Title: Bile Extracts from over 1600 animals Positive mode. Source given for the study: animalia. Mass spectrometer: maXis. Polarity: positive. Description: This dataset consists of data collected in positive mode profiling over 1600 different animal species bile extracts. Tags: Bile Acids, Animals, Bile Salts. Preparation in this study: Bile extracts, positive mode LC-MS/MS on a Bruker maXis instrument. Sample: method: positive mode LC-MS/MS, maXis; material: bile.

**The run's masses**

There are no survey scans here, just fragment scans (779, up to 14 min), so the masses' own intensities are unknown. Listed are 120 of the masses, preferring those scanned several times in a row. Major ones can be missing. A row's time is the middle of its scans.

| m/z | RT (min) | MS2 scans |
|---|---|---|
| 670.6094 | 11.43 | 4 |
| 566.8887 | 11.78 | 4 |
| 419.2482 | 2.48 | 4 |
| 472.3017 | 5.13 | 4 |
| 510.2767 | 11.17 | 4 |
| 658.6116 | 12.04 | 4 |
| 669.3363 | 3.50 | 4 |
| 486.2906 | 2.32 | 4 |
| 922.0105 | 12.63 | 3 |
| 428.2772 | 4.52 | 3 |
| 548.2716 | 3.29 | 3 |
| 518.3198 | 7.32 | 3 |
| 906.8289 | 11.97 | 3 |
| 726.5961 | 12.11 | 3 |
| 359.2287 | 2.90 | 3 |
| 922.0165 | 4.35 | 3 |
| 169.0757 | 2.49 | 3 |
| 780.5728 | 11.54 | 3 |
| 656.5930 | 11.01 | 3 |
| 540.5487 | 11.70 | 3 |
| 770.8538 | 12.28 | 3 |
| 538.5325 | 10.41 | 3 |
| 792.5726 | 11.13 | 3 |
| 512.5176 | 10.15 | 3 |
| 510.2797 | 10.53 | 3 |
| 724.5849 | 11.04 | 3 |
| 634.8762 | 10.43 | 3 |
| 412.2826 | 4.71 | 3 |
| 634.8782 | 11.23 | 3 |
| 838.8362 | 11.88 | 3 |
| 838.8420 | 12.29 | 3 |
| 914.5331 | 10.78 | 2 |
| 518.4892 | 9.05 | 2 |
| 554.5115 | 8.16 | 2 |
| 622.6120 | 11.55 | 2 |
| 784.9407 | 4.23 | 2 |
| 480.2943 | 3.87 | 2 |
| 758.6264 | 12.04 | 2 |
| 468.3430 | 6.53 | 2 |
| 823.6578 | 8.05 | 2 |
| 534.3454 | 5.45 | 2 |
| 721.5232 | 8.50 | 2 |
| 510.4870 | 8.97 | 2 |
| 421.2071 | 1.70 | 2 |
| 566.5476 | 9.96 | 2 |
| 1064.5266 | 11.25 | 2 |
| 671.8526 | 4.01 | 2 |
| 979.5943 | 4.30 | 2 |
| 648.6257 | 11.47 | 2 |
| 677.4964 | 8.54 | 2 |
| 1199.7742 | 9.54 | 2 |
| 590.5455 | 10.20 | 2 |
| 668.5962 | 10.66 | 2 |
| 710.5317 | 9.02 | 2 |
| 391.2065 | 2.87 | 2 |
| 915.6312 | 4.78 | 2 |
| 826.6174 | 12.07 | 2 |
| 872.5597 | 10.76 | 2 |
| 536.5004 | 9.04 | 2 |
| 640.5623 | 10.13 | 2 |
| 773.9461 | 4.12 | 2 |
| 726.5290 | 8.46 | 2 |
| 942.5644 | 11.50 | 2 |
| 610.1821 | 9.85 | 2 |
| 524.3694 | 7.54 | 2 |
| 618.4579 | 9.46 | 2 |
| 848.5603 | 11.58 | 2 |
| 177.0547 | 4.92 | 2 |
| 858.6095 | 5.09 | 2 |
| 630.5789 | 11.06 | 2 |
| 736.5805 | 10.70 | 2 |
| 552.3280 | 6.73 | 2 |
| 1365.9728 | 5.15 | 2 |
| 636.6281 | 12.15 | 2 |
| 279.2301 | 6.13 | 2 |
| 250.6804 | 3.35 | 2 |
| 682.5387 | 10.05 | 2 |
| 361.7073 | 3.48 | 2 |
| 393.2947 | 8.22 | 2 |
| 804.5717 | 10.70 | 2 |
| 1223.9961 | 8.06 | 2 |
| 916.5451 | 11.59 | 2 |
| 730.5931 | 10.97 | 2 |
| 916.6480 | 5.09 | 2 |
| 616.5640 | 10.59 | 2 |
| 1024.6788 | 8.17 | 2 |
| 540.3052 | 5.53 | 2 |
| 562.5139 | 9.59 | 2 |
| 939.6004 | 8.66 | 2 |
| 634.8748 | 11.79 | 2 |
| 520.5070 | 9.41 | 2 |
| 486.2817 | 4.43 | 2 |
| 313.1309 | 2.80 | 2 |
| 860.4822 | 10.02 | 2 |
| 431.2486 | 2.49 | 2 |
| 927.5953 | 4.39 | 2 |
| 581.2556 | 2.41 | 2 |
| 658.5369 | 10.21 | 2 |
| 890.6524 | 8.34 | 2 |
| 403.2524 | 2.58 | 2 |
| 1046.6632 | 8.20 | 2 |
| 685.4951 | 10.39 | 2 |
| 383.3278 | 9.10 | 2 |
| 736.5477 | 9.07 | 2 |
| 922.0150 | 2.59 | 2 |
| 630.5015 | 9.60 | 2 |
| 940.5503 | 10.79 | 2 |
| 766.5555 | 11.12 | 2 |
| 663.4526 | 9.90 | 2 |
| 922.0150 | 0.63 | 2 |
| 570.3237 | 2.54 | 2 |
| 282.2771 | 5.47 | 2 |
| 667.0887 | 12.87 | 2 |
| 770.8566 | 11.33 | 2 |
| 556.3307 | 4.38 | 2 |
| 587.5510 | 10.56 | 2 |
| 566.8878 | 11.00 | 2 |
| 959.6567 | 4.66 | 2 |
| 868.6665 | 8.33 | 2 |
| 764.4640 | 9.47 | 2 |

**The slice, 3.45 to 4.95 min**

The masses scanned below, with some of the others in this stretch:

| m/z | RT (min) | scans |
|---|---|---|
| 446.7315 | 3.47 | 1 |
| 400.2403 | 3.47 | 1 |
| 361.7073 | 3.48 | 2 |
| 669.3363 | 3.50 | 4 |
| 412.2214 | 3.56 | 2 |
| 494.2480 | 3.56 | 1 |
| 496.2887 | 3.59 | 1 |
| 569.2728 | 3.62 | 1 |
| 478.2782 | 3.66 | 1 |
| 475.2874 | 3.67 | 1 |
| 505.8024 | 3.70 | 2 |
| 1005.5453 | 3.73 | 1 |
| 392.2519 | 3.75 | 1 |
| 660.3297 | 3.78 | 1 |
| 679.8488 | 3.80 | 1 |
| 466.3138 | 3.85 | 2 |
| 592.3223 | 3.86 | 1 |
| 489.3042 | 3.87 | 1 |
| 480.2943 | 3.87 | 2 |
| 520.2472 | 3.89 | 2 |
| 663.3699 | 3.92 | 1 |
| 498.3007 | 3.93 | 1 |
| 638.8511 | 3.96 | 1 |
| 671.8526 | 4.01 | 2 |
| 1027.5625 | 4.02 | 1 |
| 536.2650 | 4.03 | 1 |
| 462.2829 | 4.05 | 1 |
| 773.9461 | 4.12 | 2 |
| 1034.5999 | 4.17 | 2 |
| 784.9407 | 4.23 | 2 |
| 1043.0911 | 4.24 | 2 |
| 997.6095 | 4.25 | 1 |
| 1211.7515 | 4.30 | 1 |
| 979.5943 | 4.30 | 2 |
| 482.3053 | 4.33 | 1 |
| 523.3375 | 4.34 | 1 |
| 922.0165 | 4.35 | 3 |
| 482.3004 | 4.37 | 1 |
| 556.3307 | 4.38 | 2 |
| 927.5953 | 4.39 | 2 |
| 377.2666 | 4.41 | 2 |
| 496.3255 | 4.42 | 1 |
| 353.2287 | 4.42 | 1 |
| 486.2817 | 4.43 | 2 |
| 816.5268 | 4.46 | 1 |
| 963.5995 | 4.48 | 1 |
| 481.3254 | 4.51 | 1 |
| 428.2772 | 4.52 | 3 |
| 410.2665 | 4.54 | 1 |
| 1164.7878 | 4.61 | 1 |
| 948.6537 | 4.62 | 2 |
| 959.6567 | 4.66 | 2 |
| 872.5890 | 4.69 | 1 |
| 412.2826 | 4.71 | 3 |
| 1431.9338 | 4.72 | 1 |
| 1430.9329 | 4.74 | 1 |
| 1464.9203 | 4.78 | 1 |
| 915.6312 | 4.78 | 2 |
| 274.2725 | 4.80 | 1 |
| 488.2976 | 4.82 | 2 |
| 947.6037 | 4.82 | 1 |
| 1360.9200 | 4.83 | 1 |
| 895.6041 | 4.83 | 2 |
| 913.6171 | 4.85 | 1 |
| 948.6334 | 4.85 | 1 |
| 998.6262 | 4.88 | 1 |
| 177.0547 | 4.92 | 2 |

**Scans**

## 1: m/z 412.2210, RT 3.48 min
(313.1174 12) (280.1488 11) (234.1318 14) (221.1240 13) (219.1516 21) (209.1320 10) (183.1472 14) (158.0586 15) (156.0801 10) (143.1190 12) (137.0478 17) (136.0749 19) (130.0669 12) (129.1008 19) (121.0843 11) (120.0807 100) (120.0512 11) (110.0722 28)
Ion C23H30N3O4+, likely [M+H]+ of C23H29N3O4; structure open. This scan alone may not settle the call.
Structure candidates for C23H29N3O4 [M+H]+, most likely first: Phe-Val-Phe, CC(C)C(NC(=O)C(N)Cc1ccccc1)C(=O)NC(Cc1ccccc1)C(=O)O: 0.25; Phe-Phe-Val, CC(C)C(NC(=O)C(Cc1ccccc1)NC(=O)C(N)Cc1ccccc1)C(=O)O: 0.03; Val-Phe-Phe, CC(C)C(N)C(=O)NC(Cc1ccccc1)C(=O)NC(Cc1ccccc1)C(=O)O: 0.03; none of these: 0.69
Peak assignments: 313.1174 = C17H17N2O4+; 209.1320 = C16H17+; 183.1472 = C10H19N2O+; 158.0586 = C10H8NO+; 156.0801 = C11H10N+; 143.1190 = C7H15N2O+; 136.0749 = C8H10NO+; 129.1008 = C6H13N2O+; 120.0807 = C8H10N+

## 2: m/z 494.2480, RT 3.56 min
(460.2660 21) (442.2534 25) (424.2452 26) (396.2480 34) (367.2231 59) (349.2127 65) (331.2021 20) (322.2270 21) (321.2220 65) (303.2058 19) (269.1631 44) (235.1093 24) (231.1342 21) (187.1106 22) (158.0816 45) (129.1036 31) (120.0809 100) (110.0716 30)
Small ions: 129.1036 C6H13N2O+, 120.0809 C8H10N+. Possible markers: 120.0809 (phenylalanine immonium).

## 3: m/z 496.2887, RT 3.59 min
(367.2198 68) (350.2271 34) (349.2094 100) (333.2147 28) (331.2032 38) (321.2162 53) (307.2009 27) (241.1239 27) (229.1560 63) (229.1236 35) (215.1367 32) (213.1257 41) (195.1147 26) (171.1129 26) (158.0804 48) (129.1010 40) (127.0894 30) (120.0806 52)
Best ion formula, uncertain: C26H42NO8+.
Peak assignments: 331.2032 = C24H27O+; 241.1239 = C16H17O2+; 229.1560 = C16H21O+; 229.1236 = C15H17O2+; 213.1257 = C15H17O+; 195.1147 = C15H15+; 158.0804 = C7H12NO3+; 120.0806 = C8H10N+

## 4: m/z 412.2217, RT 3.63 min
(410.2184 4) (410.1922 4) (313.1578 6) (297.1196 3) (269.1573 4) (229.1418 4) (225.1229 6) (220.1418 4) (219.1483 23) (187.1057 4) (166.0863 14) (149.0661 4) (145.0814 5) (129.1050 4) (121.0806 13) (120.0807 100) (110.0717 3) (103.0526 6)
Tentatively Phe-Val-Phe, CC(C)C(NC(=O)C(N)Cc1ccccc1)C(=O)NC(Cc1ccccc1)C(=O)O or a related isomer (C23H29N3O4, [M+H]+).
Structure candidates for C23H29N3O4 [M+H]+, most likely first: Phe-Val-Phe, CC(C)C(NC(=O)C(N)Cc1ccccc1)C(=O)NC(Cc1ccccc1)C(=O)O: 0.40; Phe-Phe-Val, CC(C)C(NC(=O)C(Cc1ccccc1)NC(=O)C(N)Cc1ccccc1)C(=O)O: 0.04; Val-Phe-Phe, CC(C)C(N)C(=O)NC(Cc1ccccc1)C(=O)NC(Cc1ccccc1)C(=O)O: 0.04; CCCC(N)C(=O)NC(Cc1ccccc1)C(=O)NC(Cc1ccccc1)C(=O)O (in silico): 0.03; none of these: 0.49
Peak assignments: 229.1418 = C12H21O4+; 225.1229 = C11H17N2O3+; 219.1483 = C13H19N2O+; 166.0863 = C9H12NO2+; 120.0807 = C8H10N+; 103.0526 = C8H7+

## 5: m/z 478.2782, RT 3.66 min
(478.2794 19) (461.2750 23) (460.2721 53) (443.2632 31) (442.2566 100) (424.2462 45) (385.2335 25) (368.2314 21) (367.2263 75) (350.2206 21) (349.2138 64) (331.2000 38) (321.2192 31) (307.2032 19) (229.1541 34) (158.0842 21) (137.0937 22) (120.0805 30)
Ion C26H40NO7+, likely [M+H]+ of C26H39NO7; structure open. Class: Steroids and steroid derivatives. This scan alone may not settle the call.
Peak assignments: 478.2794 = C26H40NO7+ precursor; 460.2721 = C26H38NO6+; 442.2566 = C26H36NO5+; 424.2462 = C26H34NO4+; 385.2335 = C24H33O4+; 367.2263 = C24H31O3+; 350.2206 = C16H32NO7+; 349.2138 = C24H29O2+; 321.2192 = C23H29O+; 120.0805 = C8H10N+

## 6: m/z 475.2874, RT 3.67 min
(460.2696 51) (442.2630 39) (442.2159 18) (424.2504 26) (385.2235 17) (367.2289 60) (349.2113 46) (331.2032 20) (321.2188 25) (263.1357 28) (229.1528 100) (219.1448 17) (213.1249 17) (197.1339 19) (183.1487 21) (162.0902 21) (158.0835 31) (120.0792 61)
Best ion formula, uncertain: C25H39N4O5+. This scan alone may not settle the call.
Peak assignments: 385.2235 = C21H29N4O3+; 229.1528 = C11H21N2O3+; 219.1448 = C8H19N4O3+; 197.1339 = C15H17+; 183.1487 = C10H19N2O+; 162.0902 = C10H12NO+; 120.0792 = C8H10N+

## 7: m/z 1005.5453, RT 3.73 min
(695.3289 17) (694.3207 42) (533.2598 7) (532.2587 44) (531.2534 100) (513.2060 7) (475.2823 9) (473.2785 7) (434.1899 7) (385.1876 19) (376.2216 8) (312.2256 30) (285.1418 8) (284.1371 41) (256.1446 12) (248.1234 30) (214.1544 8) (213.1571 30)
Best ion formula, uncertain: C50H73N10O12+.
Peak assignments: 214.1544 = C10H20N3O2+

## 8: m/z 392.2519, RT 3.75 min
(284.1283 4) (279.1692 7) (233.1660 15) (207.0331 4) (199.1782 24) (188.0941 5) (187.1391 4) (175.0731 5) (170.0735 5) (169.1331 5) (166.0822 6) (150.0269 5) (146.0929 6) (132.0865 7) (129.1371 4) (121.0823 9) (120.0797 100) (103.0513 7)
Ion C21H34N3O4+, likely [M+H]+ of C21H33N3O4; structure open.
Structure candidates for C21H33N3O4 [M+H]+, most likely first: Phe-Leu-Leu, CC(C)CC(NC(=O)C(CC(C)C)NC(=O)C(N)Cc1ccccc1)C(=O)O: 0.16; Leu-Leu-Phe, CC(C)CC(N)C(=O)NC(CC(C)C)C(=O)NC(Cc1ccccc1)C(=O)O: 0.09; Leu-Phe-Leu, CC(C)CC(N)C(=O)NC(Cc1ccccc1)C(=O)NC(CC(C)C)C(=O)O: 0.08; Phe-Leu-Ile, CCC(C)C(NC(=O)C(CC(C)C)NC(=O)C(N)Cc1ccccc1)C(=O)O: 0.08; Phe-Ile-Ile, CCC(C)C(NC(=O)C(NC(=O)C(N)Cc1ccccc1)C(C)CC)C(=O)O: 0.08; none of these: 0.51
Peak assignments: 279.1692 = C15H23N2O3+; 233.1660 = C14H21N2O+; 199.1782 = C11H23N2O+; 169.1331 = C9H17N2O+; 166.0822 = C4H12N3O4+; 146.0929 = C5H12N3O2+; 129.1371 = C7H17N2+; 120.0797 = C8H10N+; 103.0513 = C3H7N2O2+

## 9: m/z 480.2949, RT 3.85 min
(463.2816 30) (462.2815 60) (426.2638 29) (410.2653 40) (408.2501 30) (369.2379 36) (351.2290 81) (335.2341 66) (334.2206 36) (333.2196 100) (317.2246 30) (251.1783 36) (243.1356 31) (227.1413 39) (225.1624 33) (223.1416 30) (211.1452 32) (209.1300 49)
Ion C26H42NO7+, likely [M+H]+ of C26H41NO7; structure open. Class: Steroids and steroid derivatives.
Peak assignments: 462.2815 = C26H40NO6+; 426.2638 = C26H36NO4+; 408.2501 = C26H34NO3+; 369.2379 = C24H33O3+; 351.2290 = C24H31O2+; 335.2341 = C24H31O+; 333.2196 = C24H29O+; 317.2246 = C24H29+; 251.1783 = C19H23+; 243.1356 = C16H19O2+; 227.1413 = C16H19O+; 225.1624 = C17H21+; 211.1452 = C16H19+; 209.1300 = C16H17+

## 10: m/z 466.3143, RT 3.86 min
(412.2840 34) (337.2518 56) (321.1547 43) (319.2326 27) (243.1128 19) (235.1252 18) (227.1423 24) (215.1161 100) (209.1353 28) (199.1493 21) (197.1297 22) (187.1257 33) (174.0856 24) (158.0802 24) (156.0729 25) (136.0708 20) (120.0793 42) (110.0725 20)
Best ion formula, uncertain: C26H44NO6+. Class: Steroids and steroid derivatives.
Peak assignments: 412.2840 = C26H38NO3+; 337.2518 = C24H33O+; 227.1423 = C16H19O+; 209.1353 = C9H21O5+; 199.1493 = C15H19+; 197.1297 = C15H17+; 158.0802 = C7H12NO3+

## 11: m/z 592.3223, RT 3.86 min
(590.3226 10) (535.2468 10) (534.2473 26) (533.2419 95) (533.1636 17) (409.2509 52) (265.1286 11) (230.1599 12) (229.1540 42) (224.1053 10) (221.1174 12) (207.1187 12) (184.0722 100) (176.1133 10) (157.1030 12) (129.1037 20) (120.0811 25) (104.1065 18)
Best ion formula, uncertain: C28H51NO10P+.
Structure candidates for C28H50NO10P [M+H]+, most likely first: 2-(prostaglandin H2)-glycero-3-phosphocholine, CCCCCC(O)C=CC1C2CC(OO2)C1CC=CCCCC(=O)OC(CO)COP(=O)([O-])OCC[N+](C)(C)C: 0.34; 2-(prostaglandin E2)-glycero-3-phosphocholine, CCCCCC(O)C=CC1C(O)CC(=O)C1CC=CCCCC(=O)OC(CO)COP(=O)([O-])OCC[N+](C)(C)C: 0.17; none of these: 0.49
Peak assignments: 409.2509 = C23H38O4P+; 265.1286 = C11H21O7+; 221.1174 = C13H17O3+; 207.1187 = C16H15+; 184.0722 = C5H15NO4P+; 120.0811 = C8H10N+; 104.1065 = C5H14NO+

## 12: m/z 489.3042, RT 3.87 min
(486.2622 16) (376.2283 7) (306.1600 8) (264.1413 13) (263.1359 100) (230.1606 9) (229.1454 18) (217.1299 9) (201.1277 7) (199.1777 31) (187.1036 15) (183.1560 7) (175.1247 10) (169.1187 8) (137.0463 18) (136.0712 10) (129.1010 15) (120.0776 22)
Ion C26H41N4O5+, likely [M+H]+ of C26H40N4O5; structure open. This scan alone may not settle the call.
Structure candidates for C26H40N4O5 [M+H]+, most likely first: CCC(C)C(NC(=O)C(N)CC(C)C)C(=O)NC(Cc1ccccc1)C(=O)N1CCCC1C(=O)O (in silico): 0.05; CC(C)CC(N)C(=O)NC(CC(C)C)C(=O)NC(Cc1ccccc1)C(=O)N1CCCC1C(=O)O (in silico): 0.05; none of these: 0.90
Peak assignments: 376.2283 = C25H30NO2+; 217.1299 = C8H17N4O3+; 201.1277 = C14H17O+; 199.1777 = C11H23N2O+; 137.0463 = C5H5N4O+; 136.0712 = C3H10N3O3+; 129.1010 = C6H13N2O+; 120.0776 = C3H10N3O2+

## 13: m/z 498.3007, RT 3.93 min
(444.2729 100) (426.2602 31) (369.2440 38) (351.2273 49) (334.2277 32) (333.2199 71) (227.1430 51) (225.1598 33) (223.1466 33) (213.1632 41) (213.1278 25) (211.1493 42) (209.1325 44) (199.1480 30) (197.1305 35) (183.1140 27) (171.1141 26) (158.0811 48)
Best ion formula, uncertain: C26H44NO8+. Another ion of the same compound would help confirm this.
Peak assignments: 444.2729 = C26H38NO5+; 426.2602 = C26H36NO4+; 351.2273 = C24H31O2+; 333.2199 = C24H29O+; 227.1430 = C16H19O+; 223.1466 = C17H19+; 213.1632 = C16H21+; 213.1278 = C15H17O+; 211.1493 = C16H19+; 209.1325 = C16H17+; 199.1480 = C15H19+; 197.1305 = C15H17+; 158.0811 = C7H12NO3+

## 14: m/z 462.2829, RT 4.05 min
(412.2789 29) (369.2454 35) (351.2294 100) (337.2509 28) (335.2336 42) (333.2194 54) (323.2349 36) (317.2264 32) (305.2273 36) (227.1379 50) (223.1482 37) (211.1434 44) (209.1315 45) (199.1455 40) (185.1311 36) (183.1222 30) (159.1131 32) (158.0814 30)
Best ion formula, uncertain: C26H40NO6+. Class: Steroids and steroid derivatives.
Peak assignments: 369.2454 = C24H33O3+; 351.2294 = C24H31O2+; 337.2509 = C24H33O+; 335.2336 = C24H31O+; 333.2194 = C24H29O+; 323.2349 = C23H31O+; 317.2264 = C24H29+; 305.2273 = C23H29+; 223.1482 = C17H19+; 209.1315 = C16H17+; 199.1455 = C15H19+; 185.1311 = C14H17+; 158.0814 = C7H12NO3+

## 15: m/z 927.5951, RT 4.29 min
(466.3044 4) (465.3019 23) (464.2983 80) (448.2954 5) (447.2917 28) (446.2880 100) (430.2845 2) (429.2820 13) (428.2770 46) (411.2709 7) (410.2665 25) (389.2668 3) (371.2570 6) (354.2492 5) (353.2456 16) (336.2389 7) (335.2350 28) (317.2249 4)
Best ion formula, uncertain: C52H83N2O12+. Class: Steroids and steroid derivatives.
Peak assignments: 428.2770 = C26H38NO4+; 410.2665 = C26H36NO3+

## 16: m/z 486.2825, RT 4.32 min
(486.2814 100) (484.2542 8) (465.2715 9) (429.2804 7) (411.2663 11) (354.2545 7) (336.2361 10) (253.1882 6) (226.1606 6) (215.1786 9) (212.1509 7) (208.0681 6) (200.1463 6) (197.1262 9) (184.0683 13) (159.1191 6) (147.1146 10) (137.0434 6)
Best ion formula, uncertain: C25H44NO6S+. This scan alone may not settle the call.
Peak assignments: 486.2814 = C25H44NO6S+ precursor; 215.1786 = C16H23+; 200.1463 = C11H22NS+; 159.1191 = C9H19S+; 147.1146 = C11H15+

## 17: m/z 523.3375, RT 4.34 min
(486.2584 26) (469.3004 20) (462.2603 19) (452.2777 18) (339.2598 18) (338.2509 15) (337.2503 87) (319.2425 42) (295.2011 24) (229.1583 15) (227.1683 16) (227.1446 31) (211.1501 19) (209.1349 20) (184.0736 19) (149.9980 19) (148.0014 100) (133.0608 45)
Likely Asn-CA, CC(CCC(=O)NC(CC(N)=O)C(=O)O)C1CCC2C3C(O)CC4CC(O)CCC4(C)C3CC(O)C12C or a close isomer (C28H46N2O7, [M+H]+). Class: Steroids and steroid derivatives.
Structure candidates, most likely first: Asn-CA, CC(CCC(=O)NC(CC(N)=O)C(=O)O)C1CCC2C3C(O)CC4CC(O)CCC4(C)C3CC(O)C12C as [M+H]+: 0.40; CC(CCC(=O)ON1C(=O)CCC1=O)C1CCC2C3C(O)CC4CC(O)CCC4(C)C3CC(O)C12C as [M+NH4]+: 0.04; none of these: 0.56
Peak assignments: 469.3004 = C28H41N2O4+; 452.2777 = C28H38NO4+; 339.2598 = C19H35N2O3+; 337.2503 = C19H33N2O3+; 295.2011 = C16H27N2O3+; 229.1583 = C16H21O+; 227.1446 = C16H19O+; 133.0608 = C4H9N2O3+

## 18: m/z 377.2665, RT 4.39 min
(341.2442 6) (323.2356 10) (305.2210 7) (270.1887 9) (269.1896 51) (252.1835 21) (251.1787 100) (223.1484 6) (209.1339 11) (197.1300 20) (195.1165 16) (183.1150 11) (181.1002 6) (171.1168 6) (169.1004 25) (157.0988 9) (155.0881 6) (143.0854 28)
Best ion formula, uncertain: C23H37O4+. Another ion of the same compound would help confirm this. Some main peaks are unassigned, so the spectrum may be mixed.

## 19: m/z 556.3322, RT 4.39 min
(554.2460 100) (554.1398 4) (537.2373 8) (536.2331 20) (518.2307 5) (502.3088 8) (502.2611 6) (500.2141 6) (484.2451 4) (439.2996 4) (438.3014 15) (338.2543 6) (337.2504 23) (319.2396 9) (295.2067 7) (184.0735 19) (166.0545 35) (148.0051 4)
Ion C29H50NO7S+, likely [M+H]+ of C29H49NO7S; structure open.

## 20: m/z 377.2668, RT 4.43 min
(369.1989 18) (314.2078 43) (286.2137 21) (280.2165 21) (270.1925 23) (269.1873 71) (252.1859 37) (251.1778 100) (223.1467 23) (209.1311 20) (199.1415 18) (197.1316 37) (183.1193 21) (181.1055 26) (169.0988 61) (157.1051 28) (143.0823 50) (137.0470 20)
Best ion formula, uncertain: C23H37O4+. This scan alone may not settle the call. Some main peaks are unassigned, so the spectrum may be mixed.

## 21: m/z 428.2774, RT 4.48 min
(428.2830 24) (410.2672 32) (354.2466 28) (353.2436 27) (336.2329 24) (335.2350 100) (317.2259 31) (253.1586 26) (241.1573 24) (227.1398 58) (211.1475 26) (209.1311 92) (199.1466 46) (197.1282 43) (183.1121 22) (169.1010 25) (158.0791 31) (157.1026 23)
Ion formula C26H38NO4+; adduct and structure open. Class: Steroids and steroid derivatives.
Peak assignments: 428.2830 = C26H38NO4+ precursor; 410.2672 = C26H36NO3+; 353.2436 = C24H33O2+; 336.2329 = C23H30NO+; 335.2350 = C24H31O+; 317.2259 = C24H29+; 253.1586 = C18H21O+; 241.1573 = C17H21O+; 227.1398 = C16H19O+; 211.1475 = C16H19+; 209.1311 = C16H17+; 199.1466 = C15H19+; 169.1010 = C13H13+; 158.0791 = C7H12NO3+; 157.1026 = C12H13+

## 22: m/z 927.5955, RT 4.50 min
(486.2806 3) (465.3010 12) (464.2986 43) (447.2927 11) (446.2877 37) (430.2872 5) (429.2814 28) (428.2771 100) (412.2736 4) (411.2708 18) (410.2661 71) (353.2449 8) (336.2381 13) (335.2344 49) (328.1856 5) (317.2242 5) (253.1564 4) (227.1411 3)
Best ion formula, uncertain: C52H83N2O12+.
Peak assignments: 428.2771 = C26H38NO4+; 410.2661 = C26H36NO3+

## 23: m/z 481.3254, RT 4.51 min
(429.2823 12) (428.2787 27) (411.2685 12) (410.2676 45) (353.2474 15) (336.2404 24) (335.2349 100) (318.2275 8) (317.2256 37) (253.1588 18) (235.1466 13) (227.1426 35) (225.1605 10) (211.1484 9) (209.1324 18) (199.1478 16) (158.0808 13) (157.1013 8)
Tentatively 7-oxo-glycodeoxycholate, CC(CCC(=O)NCC(=O)O)C1CCC2C3C(=O)CC4CC(O)CCC4(C)C3CC(O)C12C or a related isomer (C26H41NO6, [M+NH4]+). Class: Steroids and steroid derivatives.
Structure candidates for C26H41NO6 [M+NH4]+, most likely first: 7-oxo-glycodeoxycholate, CC(CCC(=O)NCC(=O)O)C1CCC2C3C(=O)CC4CC(O)CCC4(C)C3CC(O)C12C: 0.38; none of these: 0.62
Peak assignments: 428.2787 = C26H38NO4+; 410.2676 = C26H36NO3+; 353.2474 = C24H33O2+; 317.2256 = C24H29+; 253.1588 = C18H21O+; 235.1466 = C18H19+; 227.1426 = C16H19O+; 225.1605 = C12H21N2O2+; 211.1484 = C16H19+; 209.1324 = C16H17+; 199.1478 = C15H19+; 158.0808 = C7H12NO3+; 157.1013 = C12H13+

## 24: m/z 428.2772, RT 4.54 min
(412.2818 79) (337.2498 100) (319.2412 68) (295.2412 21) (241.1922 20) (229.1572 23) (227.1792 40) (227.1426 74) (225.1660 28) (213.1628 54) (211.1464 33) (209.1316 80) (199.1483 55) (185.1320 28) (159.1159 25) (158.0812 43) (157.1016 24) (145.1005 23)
Comes out with scan 23, and the two masses fit one molecule, C26H41NO6, as [M+NH4]+ there and [M+H-2H2O]+ here. The ion is then C26H38NO4+.
Peak assignments: 337.2498 = C24H33O+; 319.2412 = C24H31+; 295.2412 = C22H31+; 241.1922 = C18H25+; 229.1572 = C16H21O+; 227.1792 = C17H23+; 227.1426 = C16H19O+; 213.1628 = C16H21+; 211.1464 = C16H19+; 209.1316 = C16H17+; 199.1483 = C15H19+; 185.1320 = C14H17+; 159.1159 = C12H15+; 158.0812 = C7H12NO3+; 157.1016 = C12H13+; 145.1005 = C11H13+

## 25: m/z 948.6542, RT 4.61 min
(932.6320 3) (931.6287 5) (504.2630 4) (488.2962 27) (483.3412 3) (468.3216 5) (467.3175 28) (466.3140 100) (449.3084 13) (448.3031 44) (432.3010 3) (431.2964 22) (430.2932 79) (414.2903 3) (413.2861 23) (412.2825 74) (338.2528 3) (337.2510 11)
Best ion formula, uncertain: C52H90N3O12+. Another ion of the same compound would help confirm this.
Peak assignments: 931.6287 = C52H87N2O12+

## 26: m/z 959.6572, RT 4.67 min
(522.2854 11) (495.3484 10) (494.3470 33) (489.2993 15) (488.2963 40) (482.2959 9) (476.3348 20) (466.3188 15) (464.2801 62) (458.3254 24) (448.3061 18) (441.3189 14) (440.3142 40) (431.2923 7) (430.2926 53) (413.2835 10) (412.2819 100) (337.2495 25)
Best ion formula, uncertain: C54H91N2O12+.
Structure candidates for C27H45NO6 [2M+H]+, most likely first: COC1CC2CC(O)CCC2(C)C2CC(O)C3(C)C(C(C)CCC(=O)NCC(=O)O)CCC3C12: 0.13; COC1CC2C(C(O)CC3CC(O)CCC32C)C2CCC(C(C)CCC(=O)NCC(=O)O)C12C: 0.04; COC1CCC2(C)C(C1)CC(O)C1C2CC(O)C2(C)C(C(C)CCC(=O)NCC(=O)O)CCC12: 0.04; none of these: 0.79
Peak assignments: 494.3470 = C28H48NO6+; 482.2959 = C22H44NO10+; 466.3188 = C26H44NO6+; 458.3254 = C28H44NO4+; 448.3061 = C26H42NO5+; 440.3142 = C28H42NO3+; 430.2926 = C26H40NO4+; 412.2819 = C26H38NO3+

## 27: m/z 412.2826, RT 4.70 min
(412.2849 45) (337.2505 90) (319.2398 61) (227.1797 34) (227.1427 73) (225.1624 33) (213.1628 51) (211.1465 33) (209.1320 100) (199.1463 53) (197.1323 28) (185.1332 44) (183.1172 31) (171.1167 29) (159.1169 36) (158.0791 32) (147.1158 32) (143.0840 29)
Ion C26H38NO3+, likely [M+H-2H2O]+ of C26H41NO5; structure open. Class: Steroids and steroid derivatives.
Peak assignments: 412.2849 = C26H38NO3+ precursor; 337.2505 = C24H33O+; 319.2398 = C24H31+; 227.1797 = C17H23+; 227.1427 = C16H19O+; 225.1624 = C17H21+; 213.1628 = C16H21+; 211.1465 = C16H19+; 209.1320 = C16H17+; 199.1463 = C15H19+; 197.1323 = C15H17+; 185.1332 = C14H17+; 183.1172 = C14H15+; 171.1167 = C13H15+; 159.1169 = C12H15+; 158.0791 = C7H12NO3+; 147.1158 = C11H15+; 143.0840 = C11H11+

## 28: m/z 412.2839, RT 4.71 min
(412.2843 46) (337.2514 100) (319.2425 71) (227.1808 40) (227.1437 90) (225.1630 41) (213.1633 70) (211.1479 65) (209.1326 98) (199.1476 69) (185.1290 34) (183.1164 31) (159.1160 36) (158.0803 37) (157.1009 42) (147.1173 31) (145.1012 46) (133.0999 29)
Ion formula C26H38NO3+; adduct and structure open. May be an in-source fragment.
Peak assignments: 412.2843 = C26H38NO3+ precursor; 337.2514 = C24H33O+; 319.2425 = C24H31+; 227.1808 = C17H23+; 227.1437 = C16H19O+; 225.1630 = C17H21+; 213.1633 = C16H21+; 211.1479 = C16H19+; 209.1326 = C16H17+; 199.1476 = C15H19+; 183.1164 = C14H15+; 159.1160 = C12H15+; 158.0803 = C7H12NO3+; 157.1009 = C12H13+; 147.1173 = C11H15+; 145.1012 = C11H13+; 133.0999 = C10H13+

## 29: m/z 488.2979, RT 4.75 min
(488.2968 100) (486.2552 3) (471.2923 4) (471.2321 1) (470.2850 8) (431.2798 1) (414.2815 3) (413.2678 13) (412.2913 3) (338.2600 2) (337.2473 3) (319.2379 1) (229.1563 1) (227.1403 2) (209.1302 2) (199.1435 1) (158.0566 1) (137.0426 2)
Tentatively glycocholic acid, CC(CCC(=O)NCC(=O)O)C1CCC2C3C(O)CC4CC(O)CCC4(C)C3CC(O)C12C or a related isomer (C26H43NO6, [M+Na]+). Class: Steroids and steroid derivatives.
Peak assignments: 488.2968 = C26H43NNaO6+ precursor; 470.2850 = C26H41NNaO5+; 337.2473 = C22H34NaO+; 158.0566 = C8H9NNaO+; 137.0426 = C4H9O5+

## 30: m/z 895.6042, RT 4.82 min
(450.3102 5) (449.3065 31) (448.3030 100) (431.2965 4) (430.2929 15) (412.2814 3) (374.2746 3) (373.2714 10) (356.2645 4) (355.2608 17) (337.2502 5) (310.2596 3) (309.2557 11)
Best ion formula, uncertain: C52H83N2O10+. Class: Steroids and steroid derivatives.
Peak assignments: 430.2929 = C26H40NO4+

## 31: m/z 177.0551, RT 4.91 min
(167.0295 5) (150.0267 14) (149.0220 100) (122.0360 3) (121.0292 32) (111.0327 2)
Ion formula C10H9O3+; adduct and structure open.
Structure candidates for C10H10O4 [M+H-H2O]+, most likely first: Monoethyl phthalate, CCOC(=O)c1ccccc1C(=O)O: 0.35; none of these: 0.65
Peak assignments: 149.0220 = C8H5O3+; 121.0292 = C7H5O2+

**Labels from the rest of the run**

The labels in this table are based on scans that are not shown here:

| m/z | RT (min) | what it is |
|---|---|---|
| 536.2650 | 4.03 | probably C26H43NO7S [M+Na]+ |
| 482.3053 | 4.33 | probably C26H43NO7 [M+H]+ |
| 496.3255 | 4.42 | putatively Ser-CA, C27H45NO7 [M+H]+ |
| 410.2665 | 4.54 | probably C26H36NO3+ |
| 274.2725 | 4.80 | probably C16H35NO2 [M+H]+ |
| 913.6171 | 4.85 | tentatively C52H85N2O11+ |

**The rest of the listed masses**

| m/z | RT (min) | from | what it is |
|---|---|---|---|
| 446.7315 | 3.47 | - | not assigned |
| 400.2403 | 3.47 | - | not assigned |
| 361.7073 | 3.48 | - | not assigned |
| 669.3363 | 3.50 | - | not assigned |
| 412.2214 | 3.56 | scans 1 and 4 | tentatively Phe-Val-Phe or an isomer, C23H29N3O4 [M+H]+ |
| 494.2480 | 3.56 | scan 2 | not assigned |
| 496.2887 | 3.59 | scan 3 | tentatively C26H42NO8+ |
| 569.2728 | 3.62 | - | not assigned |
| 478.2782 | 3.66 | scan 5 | probably C26H39NO7 [M+H]+ |
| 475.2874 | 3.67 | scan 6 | tentatively C25H39N4O5+ |
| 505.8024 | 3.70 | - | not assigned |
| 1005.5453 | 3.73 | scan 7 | tentatively C50H73N10O12+ |
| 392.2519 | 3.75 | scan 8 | probably C21H33N3O4 [M+H]+ |
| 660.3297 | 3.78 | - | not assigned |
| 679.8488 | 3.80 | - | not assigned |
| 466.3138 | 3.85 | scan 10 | tentatively C26H44NO6+ |
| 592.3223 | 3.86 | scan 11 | tentatively C28H51NO10P+ |
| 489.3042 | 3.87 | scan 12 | probably C26H40N4O5 [M+H]+ |
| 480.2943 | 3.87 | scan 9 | probably C26H41NO7 [M+H]+ |
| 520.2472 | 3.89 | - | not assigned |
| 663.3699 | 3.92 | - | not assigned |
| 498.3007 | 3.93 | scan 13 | tentatively C26H44NO8+ |
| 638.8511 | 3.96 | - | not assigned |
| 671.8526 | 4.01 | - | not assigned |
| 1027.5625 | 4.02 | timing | probably [2M+H]+ of the molecule that gives 536.2650 (C26H43NO7S) |
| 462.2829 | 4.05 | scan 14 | tentatively C26H40NO6+ |
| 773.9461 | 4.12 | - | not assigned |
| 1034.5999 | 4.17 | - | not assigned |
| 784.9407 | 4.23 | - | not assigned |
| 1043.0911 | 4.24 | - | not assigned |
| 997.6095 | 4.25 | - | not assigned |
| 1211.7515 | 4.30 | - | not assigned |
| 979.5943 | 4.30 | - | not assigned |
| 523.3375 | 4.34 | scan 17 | likely Asn-CA or an isomer, C28H46N2O7 [M+H]+ |
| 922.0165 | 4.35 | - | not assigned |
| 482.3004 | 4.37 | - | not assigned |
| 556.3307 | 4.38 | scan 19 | probably C29H49NO7S [M+H]+ |
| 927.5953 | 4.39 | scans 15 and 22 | tentatively C52H83N2O12+ |
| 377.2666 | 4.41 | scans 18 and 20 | tentatively C23H37O4+ (the spectrum may be mixed) |
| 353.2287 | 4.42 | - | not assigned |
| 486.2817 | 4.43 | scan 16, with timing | tentatively C25H44NO6S+, though it may just be [M+Na]+ of the molecule that gives 481.3254 (tentatively 7-oxo-glycodeoxycholate or an isomer) |
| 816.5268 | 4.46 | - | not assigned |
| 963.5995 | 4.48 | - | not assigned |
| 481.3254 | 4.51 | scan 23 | tentatively 7-oxo-glycodeoxycholate or an isomer, C26H41NO6 [M+NH4]+ |
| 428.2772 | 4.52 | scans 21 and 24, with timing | probably [M+H-2H2O]+ of the molecule that gives 481.3254 (tentatively 7-oxo-glycodeoxycholate or an isomer) |
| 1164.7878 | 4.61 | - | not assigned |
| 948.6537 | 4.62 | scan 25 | tentatively C52H90N3O12+ |
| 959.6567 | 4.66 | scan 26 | tentatively C54H91N2O12+ |
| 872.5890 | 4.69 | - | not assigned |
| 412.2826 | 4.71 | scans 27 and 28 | probably C26H41NO5 [M+H-2H2O]+ |
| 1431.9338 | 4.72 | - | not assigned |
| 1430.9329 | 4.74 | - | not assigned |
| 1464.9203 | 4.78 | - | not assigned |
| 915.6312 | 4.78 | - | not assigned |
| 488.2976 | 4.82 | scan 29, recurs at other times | tentatively glycocholic acid or an isomer, C26H43NO6 [M+Na]+ (perhaps background, or a peak's tail) |
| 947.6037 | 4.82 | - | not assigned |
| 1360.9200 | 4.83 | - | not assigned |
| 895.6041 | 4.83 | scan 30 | tentatively C52H83N2O10+ |
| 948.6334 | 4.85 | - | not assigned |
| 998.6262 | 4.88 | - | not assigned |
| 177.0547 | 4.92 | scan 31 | C10H9O3+ |

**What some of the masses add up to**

- At 4.03 min, 2 masses probably come from one molecule, C26H43NO7S: 536.2650 [M+Na]+ and 1027.5625 [2M+H]+.
- At 4.51 min, 2 masses probably come from one molecule, tentatively 7-oxo-glycodeoxycholate or an isomer (C26H41NO6): 481.3254 [M+NH4]+ and 428.2772 [M+H-2H2O]+.